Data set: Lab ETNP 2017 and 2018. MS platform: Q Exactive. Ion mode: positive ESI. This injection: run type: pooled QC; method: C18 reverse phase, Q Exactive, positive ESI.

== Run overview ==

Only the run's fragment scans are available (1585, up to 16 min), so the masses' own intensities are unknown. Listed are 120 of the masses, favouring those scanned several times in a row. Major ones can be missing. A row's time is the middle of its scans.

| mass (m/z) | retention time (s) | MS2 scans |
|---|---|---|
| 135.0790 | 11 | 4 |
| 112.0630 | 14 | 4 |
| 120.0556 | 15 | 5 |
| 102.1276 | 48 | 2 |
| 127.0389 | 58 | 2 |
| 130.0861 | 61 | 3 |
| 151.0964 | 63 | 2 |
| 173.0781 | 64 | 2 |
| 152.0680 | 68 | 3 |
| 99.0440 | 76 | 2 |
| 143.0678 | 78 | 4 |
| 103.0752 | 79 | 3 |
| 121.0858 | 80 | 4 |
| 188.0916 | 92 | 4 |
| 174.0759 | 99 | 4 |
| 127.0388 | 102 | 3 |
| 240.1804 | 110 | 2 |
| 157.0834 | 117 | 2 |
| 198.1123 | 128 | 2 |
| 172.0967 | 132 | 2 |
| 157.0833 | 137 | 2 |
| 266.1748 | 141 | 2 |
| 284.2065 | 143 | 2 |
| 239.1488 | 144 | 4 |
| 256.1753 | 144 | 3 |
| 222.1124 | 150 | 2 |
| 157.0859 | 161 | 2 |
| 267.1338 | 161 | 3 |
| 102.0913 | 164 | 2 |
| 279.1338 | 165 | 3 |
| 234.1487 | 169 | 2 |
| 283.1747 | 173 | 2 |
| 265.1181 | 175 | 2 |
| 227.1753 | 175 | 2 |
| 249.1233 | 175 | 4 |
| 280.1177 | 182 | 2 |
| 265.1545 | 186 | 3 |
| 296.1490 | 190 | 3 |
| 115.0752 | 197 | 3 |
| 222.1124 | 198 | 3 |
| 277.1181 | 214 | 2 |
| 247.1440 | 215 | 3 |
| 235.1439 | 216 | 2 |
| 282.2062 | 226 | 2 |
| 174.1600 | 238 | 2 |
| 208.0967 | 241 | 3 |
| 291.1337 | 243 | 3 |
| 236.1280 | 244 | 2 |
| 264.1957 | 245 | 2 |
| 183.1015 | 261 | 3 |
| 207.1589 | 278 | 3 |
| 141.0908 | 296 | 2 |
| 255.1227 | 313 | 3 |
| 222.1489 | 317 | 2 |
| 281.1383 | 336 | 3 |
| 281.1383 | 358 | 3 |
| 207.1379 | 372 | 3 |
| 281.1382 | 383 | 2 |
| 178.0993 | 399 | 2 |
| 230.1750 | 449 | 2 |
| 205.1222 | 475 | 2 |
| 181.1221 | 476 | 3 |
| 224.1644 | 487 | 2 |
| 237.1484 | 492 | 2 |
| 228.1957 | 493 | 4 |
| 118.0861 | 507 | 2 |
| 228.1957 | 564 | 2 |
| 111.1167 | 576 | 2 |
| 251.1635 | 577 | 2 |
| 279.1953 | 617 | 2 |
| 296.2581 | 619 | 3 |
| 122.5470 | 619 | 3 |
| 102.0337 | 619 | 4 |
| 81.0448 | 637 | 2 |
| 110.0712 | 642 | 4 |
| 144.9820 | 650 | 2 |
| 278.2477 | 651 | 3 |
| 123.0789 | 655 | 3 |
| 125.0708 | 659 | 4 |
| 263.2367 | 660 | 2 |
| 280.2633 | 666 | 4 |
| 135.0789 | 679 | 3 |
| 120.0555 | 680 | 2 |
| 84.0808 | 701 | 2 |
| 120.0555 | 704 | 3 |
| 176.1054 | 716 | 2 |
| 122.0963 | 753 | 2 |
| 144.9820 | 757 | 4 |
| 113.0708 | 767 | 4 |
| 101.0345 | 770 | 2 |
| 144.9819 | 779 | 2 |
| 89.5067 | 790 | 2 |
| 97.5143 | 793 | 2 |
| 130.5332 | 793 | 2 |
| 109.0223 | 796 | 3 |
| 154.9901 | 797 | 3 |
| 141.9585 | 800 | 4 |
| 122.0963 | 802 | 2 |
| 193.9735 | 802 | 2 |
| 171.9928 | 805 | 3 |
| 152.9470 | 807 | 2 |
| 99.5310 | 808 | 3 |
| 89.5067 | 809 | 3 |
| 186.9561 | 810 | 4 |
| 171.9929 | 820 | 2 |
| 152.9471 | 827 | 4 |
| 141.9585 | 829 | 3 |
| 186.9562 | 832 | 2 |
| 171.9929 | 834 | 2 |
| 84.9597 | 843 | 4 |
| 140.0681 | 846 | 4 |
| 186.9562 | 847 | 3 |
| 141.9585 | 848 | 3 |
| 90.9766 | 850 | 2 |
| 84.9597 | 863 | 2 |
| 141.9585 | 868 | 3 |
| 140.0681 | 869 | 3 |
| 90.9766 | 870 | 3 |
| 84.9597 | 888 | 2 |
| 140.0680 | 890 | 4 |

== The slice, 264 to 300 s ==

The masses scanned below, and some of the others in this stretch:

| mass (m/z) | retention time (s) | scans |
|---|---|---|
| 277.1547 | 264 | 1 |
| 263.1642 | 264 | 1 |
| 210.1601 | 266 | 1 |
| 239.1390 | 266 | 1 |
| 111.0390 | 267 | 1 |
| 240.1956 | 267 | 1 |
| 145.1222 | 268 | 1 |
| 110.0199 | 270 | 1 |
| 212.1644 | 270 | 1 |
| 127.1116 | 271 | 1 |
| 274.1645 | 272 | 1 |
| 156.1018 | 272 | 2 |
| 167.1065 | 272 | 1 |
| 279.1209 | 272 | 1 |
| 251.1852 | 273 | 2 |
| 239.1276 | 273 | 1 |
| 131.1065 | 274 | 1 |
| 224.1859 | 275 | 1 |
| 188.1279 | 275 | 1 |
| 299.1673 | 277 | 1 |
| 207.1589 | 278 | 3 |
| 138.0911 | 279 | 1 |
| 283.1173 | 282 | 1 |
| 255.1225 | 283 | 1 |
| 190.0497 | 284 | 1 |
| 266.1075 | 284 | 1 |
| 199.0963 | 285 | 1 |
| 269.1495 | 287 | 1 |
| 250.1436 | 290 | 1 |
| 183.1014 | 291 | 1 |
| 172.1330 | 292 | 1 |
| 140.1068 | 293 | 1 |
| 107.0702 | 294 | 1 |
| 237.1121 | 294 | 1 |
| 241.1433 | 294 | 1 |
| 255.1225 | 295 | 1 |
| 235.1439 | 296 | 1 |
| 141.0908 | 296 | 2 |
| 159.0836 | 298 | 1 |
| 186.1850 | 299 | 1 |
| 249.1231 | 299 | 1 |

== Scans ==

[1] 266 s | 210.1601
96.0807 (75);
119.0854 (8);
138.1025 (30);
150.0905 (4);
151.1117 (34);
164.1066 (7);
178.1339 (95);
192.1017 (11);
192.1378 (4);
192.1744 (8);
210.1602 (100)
Ion formula probably C11H20N3O+.
Assigned peaks:
  m/z 210.1602 precursor
  m/z 178.1339 C10H16N3+ (CH4O lost)
  m/z 164.1066 C10H14NO+ (CH6N2 lost)
  m/z 151.1117 C10H15O+ (CH5N3 lost)
  m/z 150.0905 C9H12NO+ (C2H8N2 lost)
  m/z 138.1025 C7H12N3+ (C4H8O lost)
  m/z 119.0854 C9H11+ (C2H9N3O lost)
  m/z 96.0807 C6H10N+

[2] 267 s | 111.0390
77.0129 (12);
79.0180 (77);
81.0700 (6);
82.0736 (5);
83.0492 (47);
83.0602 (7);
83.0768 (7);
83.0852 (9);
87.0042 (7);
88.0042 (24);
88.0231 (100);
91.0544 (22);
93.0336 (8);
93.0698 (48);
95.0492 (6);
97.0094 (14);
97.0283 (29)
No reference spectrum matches. No formula scored well.

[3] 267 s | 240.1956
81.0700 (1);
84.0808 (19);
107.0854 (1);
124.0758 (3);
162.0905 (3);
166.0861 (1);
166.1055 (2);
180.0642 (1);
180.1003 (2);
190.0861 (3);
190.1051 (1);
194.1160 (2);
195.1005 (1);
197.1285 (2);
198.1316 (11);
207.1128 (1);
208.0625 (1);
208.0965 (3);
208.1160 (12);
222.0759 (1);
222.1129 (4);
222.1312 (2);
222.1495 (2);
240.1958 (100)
Ion formula probably C14H26NO2+.

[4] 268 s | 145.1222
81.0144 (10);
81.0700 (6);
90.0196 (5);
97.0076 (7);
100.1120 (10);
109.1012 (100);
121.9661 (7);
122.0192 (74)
Ion C8H17O2+, likely [M+H]+ of C8H16O2; structure open.
Assigned peaks:
  m/z 109.1012 C8H13+ (2 H2O lost)
  m/z 81.0700 C6H9+

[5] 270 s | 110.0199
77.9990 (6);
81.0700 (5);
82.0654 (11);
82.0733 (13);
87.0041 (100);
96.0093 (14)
Likely inorganic or metal-containing ion. A better scan would help confirm this.

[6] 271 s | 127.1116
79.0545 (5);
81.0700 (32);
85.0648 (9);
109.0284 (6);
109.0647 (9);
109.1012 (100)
The ion is C8H15O+.
Assigned peaks:
  m/z 109.1012 C8H13+ (H2O lost)
  m/z 85.0648 C5H9O+ (C3H6 lost)
  m/z 81.0700 C6H9+ (C2H6O lost)
  m/z 79.0545 C6H7+

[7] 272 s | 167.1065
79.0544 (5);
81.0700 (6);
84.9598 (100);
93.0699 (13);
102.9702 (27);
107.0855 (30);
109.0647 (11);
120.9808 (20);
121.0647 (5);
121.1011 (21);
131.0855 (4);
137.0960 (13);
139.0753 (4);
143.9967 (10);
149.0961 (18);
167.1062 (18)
Ion C10H15O2+, likely [M+H]+ of C10H14O2; structure open. Some main peaks are unassigned, so the spectrum may be mixed.

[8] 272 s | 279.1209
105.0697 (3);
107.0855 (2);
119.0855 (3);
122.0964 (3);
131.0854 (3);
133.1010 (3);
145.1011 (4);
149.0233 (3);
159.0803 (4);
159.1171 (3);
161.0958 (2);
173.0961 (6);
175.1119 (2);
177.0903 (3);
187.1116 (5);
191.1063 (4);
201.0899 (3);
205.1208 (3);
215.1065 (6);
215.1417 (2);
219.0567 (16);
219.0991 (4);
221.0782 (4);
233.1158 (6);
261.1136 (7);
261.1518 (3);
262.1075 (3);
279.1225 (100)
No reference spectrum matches. No formula scored well. Precursor loses CH2O2 to 233.1158, C2H4O2 to 219.0991, C2H2O3 to 205.1208. By mass alone: 145.1011 C11H13+, 133.1010 C10H13+, 131.0854 C10H11+, 122.0964 C8H12N+, 119.0855 C9H11+, 107.0855 C8H11+, 105.0697 C8H9+.

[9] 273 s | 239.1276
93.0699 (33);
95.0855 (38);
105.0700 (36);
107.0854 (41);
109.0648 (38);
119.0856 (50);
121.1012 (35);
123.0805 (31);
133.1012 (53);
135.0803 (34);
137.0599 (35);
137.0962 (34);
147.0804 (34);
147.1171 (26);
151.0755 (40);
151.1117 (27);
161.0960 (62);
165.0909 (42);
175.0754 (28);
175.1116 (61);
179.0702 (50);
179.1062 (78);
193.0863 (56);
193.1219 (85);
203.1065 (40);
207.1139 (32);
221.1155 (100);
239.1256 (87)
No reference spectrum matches. No formula scored well. Precursor loses CH2O2 to 193.1219, C2H6O to 193.0863, C2H4O2 to 179.1062, CH2O2 + H2O to 175.1116. By mass alone: 165.0909 C10H13O2+, 151.1117 C10H15O+, 151.0755 C9H11O2+, 147.1171 C11H15+, 137.0962 C9H13O+, 137.0599 C8H9O2+, 135.0803 C9H11O+, 133.1012 C10H13+, 123.0805 C8H11O+, 121.1012 C9H13+, 119.0856 C9H11+, 109.0648 C7H9O+, 107.0854 C8H11+, 105.0700 C8H9+, 95.0855 C7H11+, 93.0699 C7H9+.

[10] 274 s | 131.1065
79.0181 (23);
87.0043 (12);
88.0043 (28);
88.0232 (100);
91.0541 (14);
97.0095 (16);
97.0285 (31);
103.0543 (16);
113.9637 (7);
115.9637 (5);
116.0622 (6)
Ion formula probably C7H15O2+. Some main peaks are unassigned, so the spectrum may be mixed.

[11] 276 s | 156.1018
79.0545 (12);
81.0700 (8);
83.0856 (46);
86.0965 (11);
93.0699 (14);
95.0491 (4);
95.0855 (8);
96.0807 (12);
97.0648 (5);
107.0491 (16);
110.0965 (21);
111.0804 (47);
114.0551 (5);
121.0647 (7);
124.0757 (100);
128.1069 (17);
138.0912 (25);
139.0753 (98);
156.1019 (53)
The ion is C8H14NO2+.
Assigned peaks:
  m/z 156.1019 precursor
  m/z 139.0753 C8H11O2+ (NH3 lost)
  m/z 138.0912 C8H12NO+ (H2O lost)
  m/z 128.1069 C7H14NO+ (CO lost)
  m/z 124.0757 C7H10NO+ (CH4O lost)
  m/z 121.0647 C8H9O+ (H2O + NH3 lost)
  m/z 114.0551 C5H8NO2+ (C3H6 lost)
  m/z 111.0804 C7H11O+ (CH3NO lost)
  m/z 110.0965 C7H12N+ (CH2O2 lost)
  m/z 107.0491 C7H7O+
  m/z 97.0648 C6H9O+ (C2H5NO lost)
  m/z 96.0807 C6H10N+ (C2H4O2 lost)
  m/z 95.0855 C7H11+ (CH3NO2 lost)
  m/z 95.0491 C6H7O+ (C2H7NO lost)
  m/z 93.0699 C7H9+ (CH5NO2 lost)
  m/z 86.0965 C5H12N+ (C3H2O2 lost)
  m/z 83.0856 C6H11+ (C2H3NO2 lost)
  m/z 81.0700 C6H9+ (C2H5NO2 lost)
  m/z 79.0545 C6H7+ (C2H7NO2 lost)

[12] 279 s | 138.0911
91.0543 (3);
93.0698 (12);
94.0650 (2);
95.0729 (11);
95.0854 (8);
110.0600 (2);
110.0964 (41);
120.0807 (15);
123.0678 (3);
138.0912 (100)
The ion is C8H12NO+.
Assigned peaks:
  m/z 138.0912 precursor
  m/z 120.0807 C8H10N+ (H2O lost)
  m/z 110.0964 C7H12N+ (CO lost)
  m/z 110.0600 C6H8NO+ (C2H4 lost)
  m/z 95.0854 C7H11+ (HNCO lost)
  m/z 94.0650 C6H8N+ (C2H4O lost)
  m/z 93.0698 C7H9+ (CH3NO lost)
  m/z 91.0543 C7H7+ (CH5NO lost)

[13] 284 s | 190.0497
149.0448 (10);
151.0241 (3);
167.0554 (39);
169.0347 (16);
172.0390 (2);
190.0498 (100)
The ion is C10H8NO3+.

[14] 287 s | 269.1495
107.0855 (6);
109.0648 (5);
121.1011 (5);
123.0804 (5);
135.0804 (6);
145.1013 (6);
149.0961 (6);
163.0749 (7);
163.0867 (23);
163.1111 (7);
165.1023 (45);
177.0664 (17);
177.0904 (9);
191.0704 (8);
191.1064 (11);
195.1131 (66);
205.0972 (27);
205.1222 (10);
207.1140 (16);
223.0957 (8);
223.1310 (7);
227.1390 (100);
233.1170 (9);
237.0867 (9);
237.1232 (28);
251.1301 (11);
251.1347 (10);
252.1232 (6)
Ion C13H21N2O4+, likely [M+H]+ of C13H20N2O4; structure open.
Assigned peaks:
  m/z 252.1232 C13H18NO4+ (NH3 lost)
  m/z 237.1232 C12H17N2O3+ (CH4O lost)
  m/z 227.1390 C11H19N2O3+ (C2H2O lost)
  m/z 223.0957 C12H15O4+ (CH6N2 lost)
  m/z 205.0972 C11H13N2O2+
  m/z 195.1131 C10H15N2O2+ (C3H6O2 lost)
  m/z 191.1064 C12H15O2+ (CH6N2O2 lost)
  m/z 191.0704 C11H11O3+
  m/z 177.0904 C11H13O2+ (C2H8N2O2 lost)
  m/z 165.1023 C9H13N2O+
  m/z 163.1111 C11H15O+
  m/z 163.0867 C9H11N2O+
  m/z 163.0749 C10H11O2+
  m/z 149.0961 C10H13O+
  m/z 145.1013 C11H13+
  m/z 135.0804 C9H11O+
  m/z 123.0804 C8H11O+
  m/z 121.1011 C9H13+
  m/z 109.0648 C7H9O+
  m/z 107.0855 C8H11+

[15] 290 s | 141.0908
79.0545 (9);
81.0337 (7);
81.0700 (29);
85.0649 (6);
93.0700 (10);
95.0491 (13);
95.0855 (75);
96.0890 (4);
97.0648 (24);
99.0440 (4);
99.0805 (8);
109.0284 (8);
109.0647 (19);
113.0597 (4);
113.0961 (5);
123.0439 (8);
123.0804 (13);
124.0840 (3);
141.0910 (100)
The ion is C8H13O2+.
Assigned peaks:
  m/z 141.0910 precursor
  m/z 123.0804 C8H11O+ (H2O lost)
  m/z 113.0961 C7H13O+ (CO lost)
  m/z 113.0597 C6H9O2+ (C2H4 lost)
  m/z 109.0647 C7H9O+ (CH4O lost)
  m/z 99.0805 C6H11O+ (C2H2O lost)
  m/z 99.0440 C5H7O2+ (C3H6 lost)
  m/z 97.0648 C6H9O+ (C2H4O lost)
  m/z 95.0855 C7H11+ (CH2O2 lost)
  m/z 95.0491 C6H7O+ (C2H6O lost)
  m/z 93.0700 C7H9+ (CH4O2 lost)
  m/z 85.0649 C5H9O+ (C3H4O lost)
  m/z 81.0700 C6H9+ (C2H4O2 lost)
  m/z 81.0337 C5H5O+ (C3H8O lost)
  m/z 79.0545 C6H7+ (C2H6O2 lost)

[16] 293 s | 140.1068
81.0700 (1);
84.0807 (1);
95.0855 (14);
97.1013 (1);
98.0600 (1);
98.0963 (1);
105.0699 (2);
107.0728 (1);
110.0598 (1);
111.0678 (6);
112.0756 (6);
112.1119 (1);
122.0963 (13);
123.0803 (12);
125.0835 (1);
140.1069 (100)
The ion is C8H14NO+.
Assigned peaks:
  m/z 140.1069 precursor
  m/z 123.0803 C8H11O+ (NH3 lost)
  m/z 122.0963 C8H12N+ (H2O lost)
  m/z 112.1119 C7H14N+ (CO lost)
  m/z 112.0756 C6H10NO+ (C2H4 lost)
  m/z 110.0598 C6H8NO+ (C2H6 lost)
  m/z 105.0699 C8H9+ (H2O + NH3 lost)
  m/z 98.0963 C6H12N+ (C2H2O lost)
  m/z 98.0600 C5H8NO+ (C3H6 lost)
  m/z 97.1013 C7H13+ (HNCO lost)
  m/z 95.0855 C7H11+ (CH3NO lost)
  m/z 84.0807 C5H10N+ (C3H4O lost)
  m/z 81.0700 C6H9+ (C2H5NO lost)

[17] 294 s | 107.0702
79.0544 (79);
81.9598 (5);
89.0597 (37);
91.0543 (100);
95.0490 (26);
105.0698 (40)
The ion is C4H11O3+. Some main peaks are unassigned, so the spectrum may be mixed.

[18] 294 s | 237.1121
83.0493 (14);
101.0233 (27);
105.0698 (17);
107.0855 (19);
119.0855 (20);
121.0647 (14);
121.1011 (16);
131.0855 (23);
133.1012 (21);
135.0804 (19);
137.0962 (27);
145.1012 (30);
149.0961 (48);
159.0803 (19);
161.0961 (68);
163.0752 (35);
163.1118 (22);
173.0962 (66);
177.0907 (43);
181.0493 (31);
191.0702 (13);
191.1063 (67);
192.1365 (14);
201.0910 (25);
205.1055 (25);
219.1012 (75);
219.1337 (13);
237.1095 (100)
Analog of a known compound (CC(C(=O)O)=C1CCC2(C)CCC(=O)C(C)C2C1=O); mass difference -28.0313, -C2H4. That gives C13H16O4 ([M+H]+). The link is tentative.
Assigned peaks:
  m/z 237.1095 precursor
  m/z 219.1012 C13H15O3+ (H2O lost)
  m/z 201.0910 C13H13O2+ (2 H2O lost)
  m/z 191.1063 C12H15O2+ (CH2O2 lost)
  m/z 177.0907 C11H13O2+ (C2H4O2 lost)
  m/z 173.0962 C12H13O+ (CH2O2 + H2O lost)
  m/z 163.1118 C11H15O+ (C2H2O3 lost)
  m/z 163.0752 C10H11O2+ (C3H6O2 lost)
  m/z 161.0961 C11H13O+ (C2H4O3 lost)
  m/z 159.0803 C11H11O+ (C2H6O3 lost)
  m/z 149.0961 C10H13O+ (C3H4O3 lost)
  m/z 145.1012 C11H13+ (C2H4O4 lost)
  m/z 137.0962 C9H13O+
  m/z 135.0804 C9H11O+
  m/z 133.1012 C10H13+
  m/z 131.0855 C10H11+
  m/z 121.1011 C9H13+
  m/z 121.0647 C8H9O+
  m/z 119.0855 C9H11+
  m/z 107.0855 C8H11+
  m/z 105.0698 C8H9+
  m/z 83.0493 C5H7O+

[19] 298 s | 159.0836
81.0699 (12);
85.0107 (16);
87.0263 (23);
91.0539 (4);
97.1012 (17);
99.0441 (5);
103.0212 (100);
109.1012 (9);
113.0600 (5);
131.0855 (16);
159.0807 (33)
The ion is C8H15OS+.
Assigned peaks:
  m/z 109.1012 C8H13+ (H2OS lost)
  m/z 103.0212 C4H7OS+ (C4H8 lost)
  m/z 97.1012 C7H13+ (CH2OS lost)
  m/z 91.0539 C7H7+
  m/z 87.0263 C4H7S+ (C4H8O lost)
  m/z 85.0107 C4H5S+ (C4H10O lost)
  m/z 81.0699 C6H9+ (C2H6OS lost)

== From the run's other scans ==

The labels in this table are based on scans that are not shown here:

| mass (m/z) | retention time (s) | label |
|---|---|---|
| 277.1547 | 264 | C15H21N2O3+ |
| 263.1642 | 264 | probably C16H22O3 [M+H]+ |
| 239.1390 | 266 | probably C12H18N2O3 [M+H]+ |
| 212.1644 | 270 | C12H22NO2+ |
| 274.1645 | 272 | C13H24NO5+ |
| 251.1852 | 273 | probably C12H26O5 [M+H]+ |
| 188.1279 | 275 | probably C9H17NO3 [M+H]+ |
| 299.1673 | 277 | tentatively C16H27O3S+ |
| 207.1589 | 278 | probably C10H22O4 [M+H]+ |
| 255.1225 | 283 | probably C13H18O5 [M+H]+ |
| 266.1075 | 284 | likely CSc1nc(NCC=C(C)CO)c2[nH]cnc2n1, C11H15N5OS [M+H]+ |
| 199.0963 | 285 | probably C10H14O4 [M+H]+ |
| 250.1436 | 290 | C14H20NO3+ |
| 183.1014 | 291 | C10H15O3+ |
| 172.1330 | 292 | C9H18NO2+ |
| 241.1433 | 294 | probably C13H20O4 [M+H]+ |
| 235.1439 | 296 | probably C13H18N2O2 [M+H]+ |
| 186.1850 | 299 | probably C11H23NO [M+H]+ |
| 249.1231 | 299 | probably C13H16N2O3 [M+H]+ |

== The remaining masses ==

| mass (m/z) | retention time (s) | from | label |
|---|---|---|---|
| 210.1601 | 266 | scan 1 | tentatively C11H20N3O+ |
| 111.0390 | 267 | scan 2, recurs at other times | unknown (perhaps background, or a peak's tail) |
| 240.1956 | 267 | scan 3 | tentatively C14H26NO2+ |
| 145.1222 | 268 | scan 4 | probably C8H16O2 [M+H]+ |
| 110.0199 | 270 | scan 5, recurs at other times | probably an inorganic or metal-containing ion (perhaps background, or a peak's tail) |
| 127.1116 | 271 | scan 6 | C8H15O+ |
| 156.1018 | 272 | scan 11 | C8H14NO2+ |
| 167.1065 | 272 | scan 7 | probably C10H14O2 [M+H]+ (the spectrum may be mixed) |
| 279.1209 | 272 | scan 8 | unknown |
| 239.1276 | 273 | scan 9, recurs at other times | unknown (perhaps background, or a peak's tail) |
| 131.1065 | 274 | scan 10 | tentatively C7H15O2+ (the spectrum may be mixed) |
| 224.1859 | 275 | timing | probably [M+NH4]+ of the molecule that gives 207.1589 (C10H22O4) |
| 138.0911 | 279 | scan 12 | C8H12NO+ |
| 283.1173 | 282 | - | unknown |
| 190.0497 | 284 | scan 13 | probably C10H8NO3+ |
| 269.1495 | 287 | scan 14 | probably C13H20N2O4 [M+H]+ |
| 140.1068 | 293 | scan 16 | C8H14NO+ |
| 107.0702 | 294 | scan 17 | probably C4H11O3+ (the spectrum may be mixed) |
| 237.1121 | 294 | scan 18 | probably C13H16O4 [M+H]+ |
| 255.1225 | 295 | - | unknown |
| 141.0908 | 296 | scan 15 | C8H13O2+ |
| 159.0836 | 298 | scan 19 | C8H15OS+ |

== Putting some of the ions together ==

- At 278 s, 2 masses probably come from one molecule, C10H22O4: 207.1589 [M+H]+ and 224.1859 [M+NH4]+.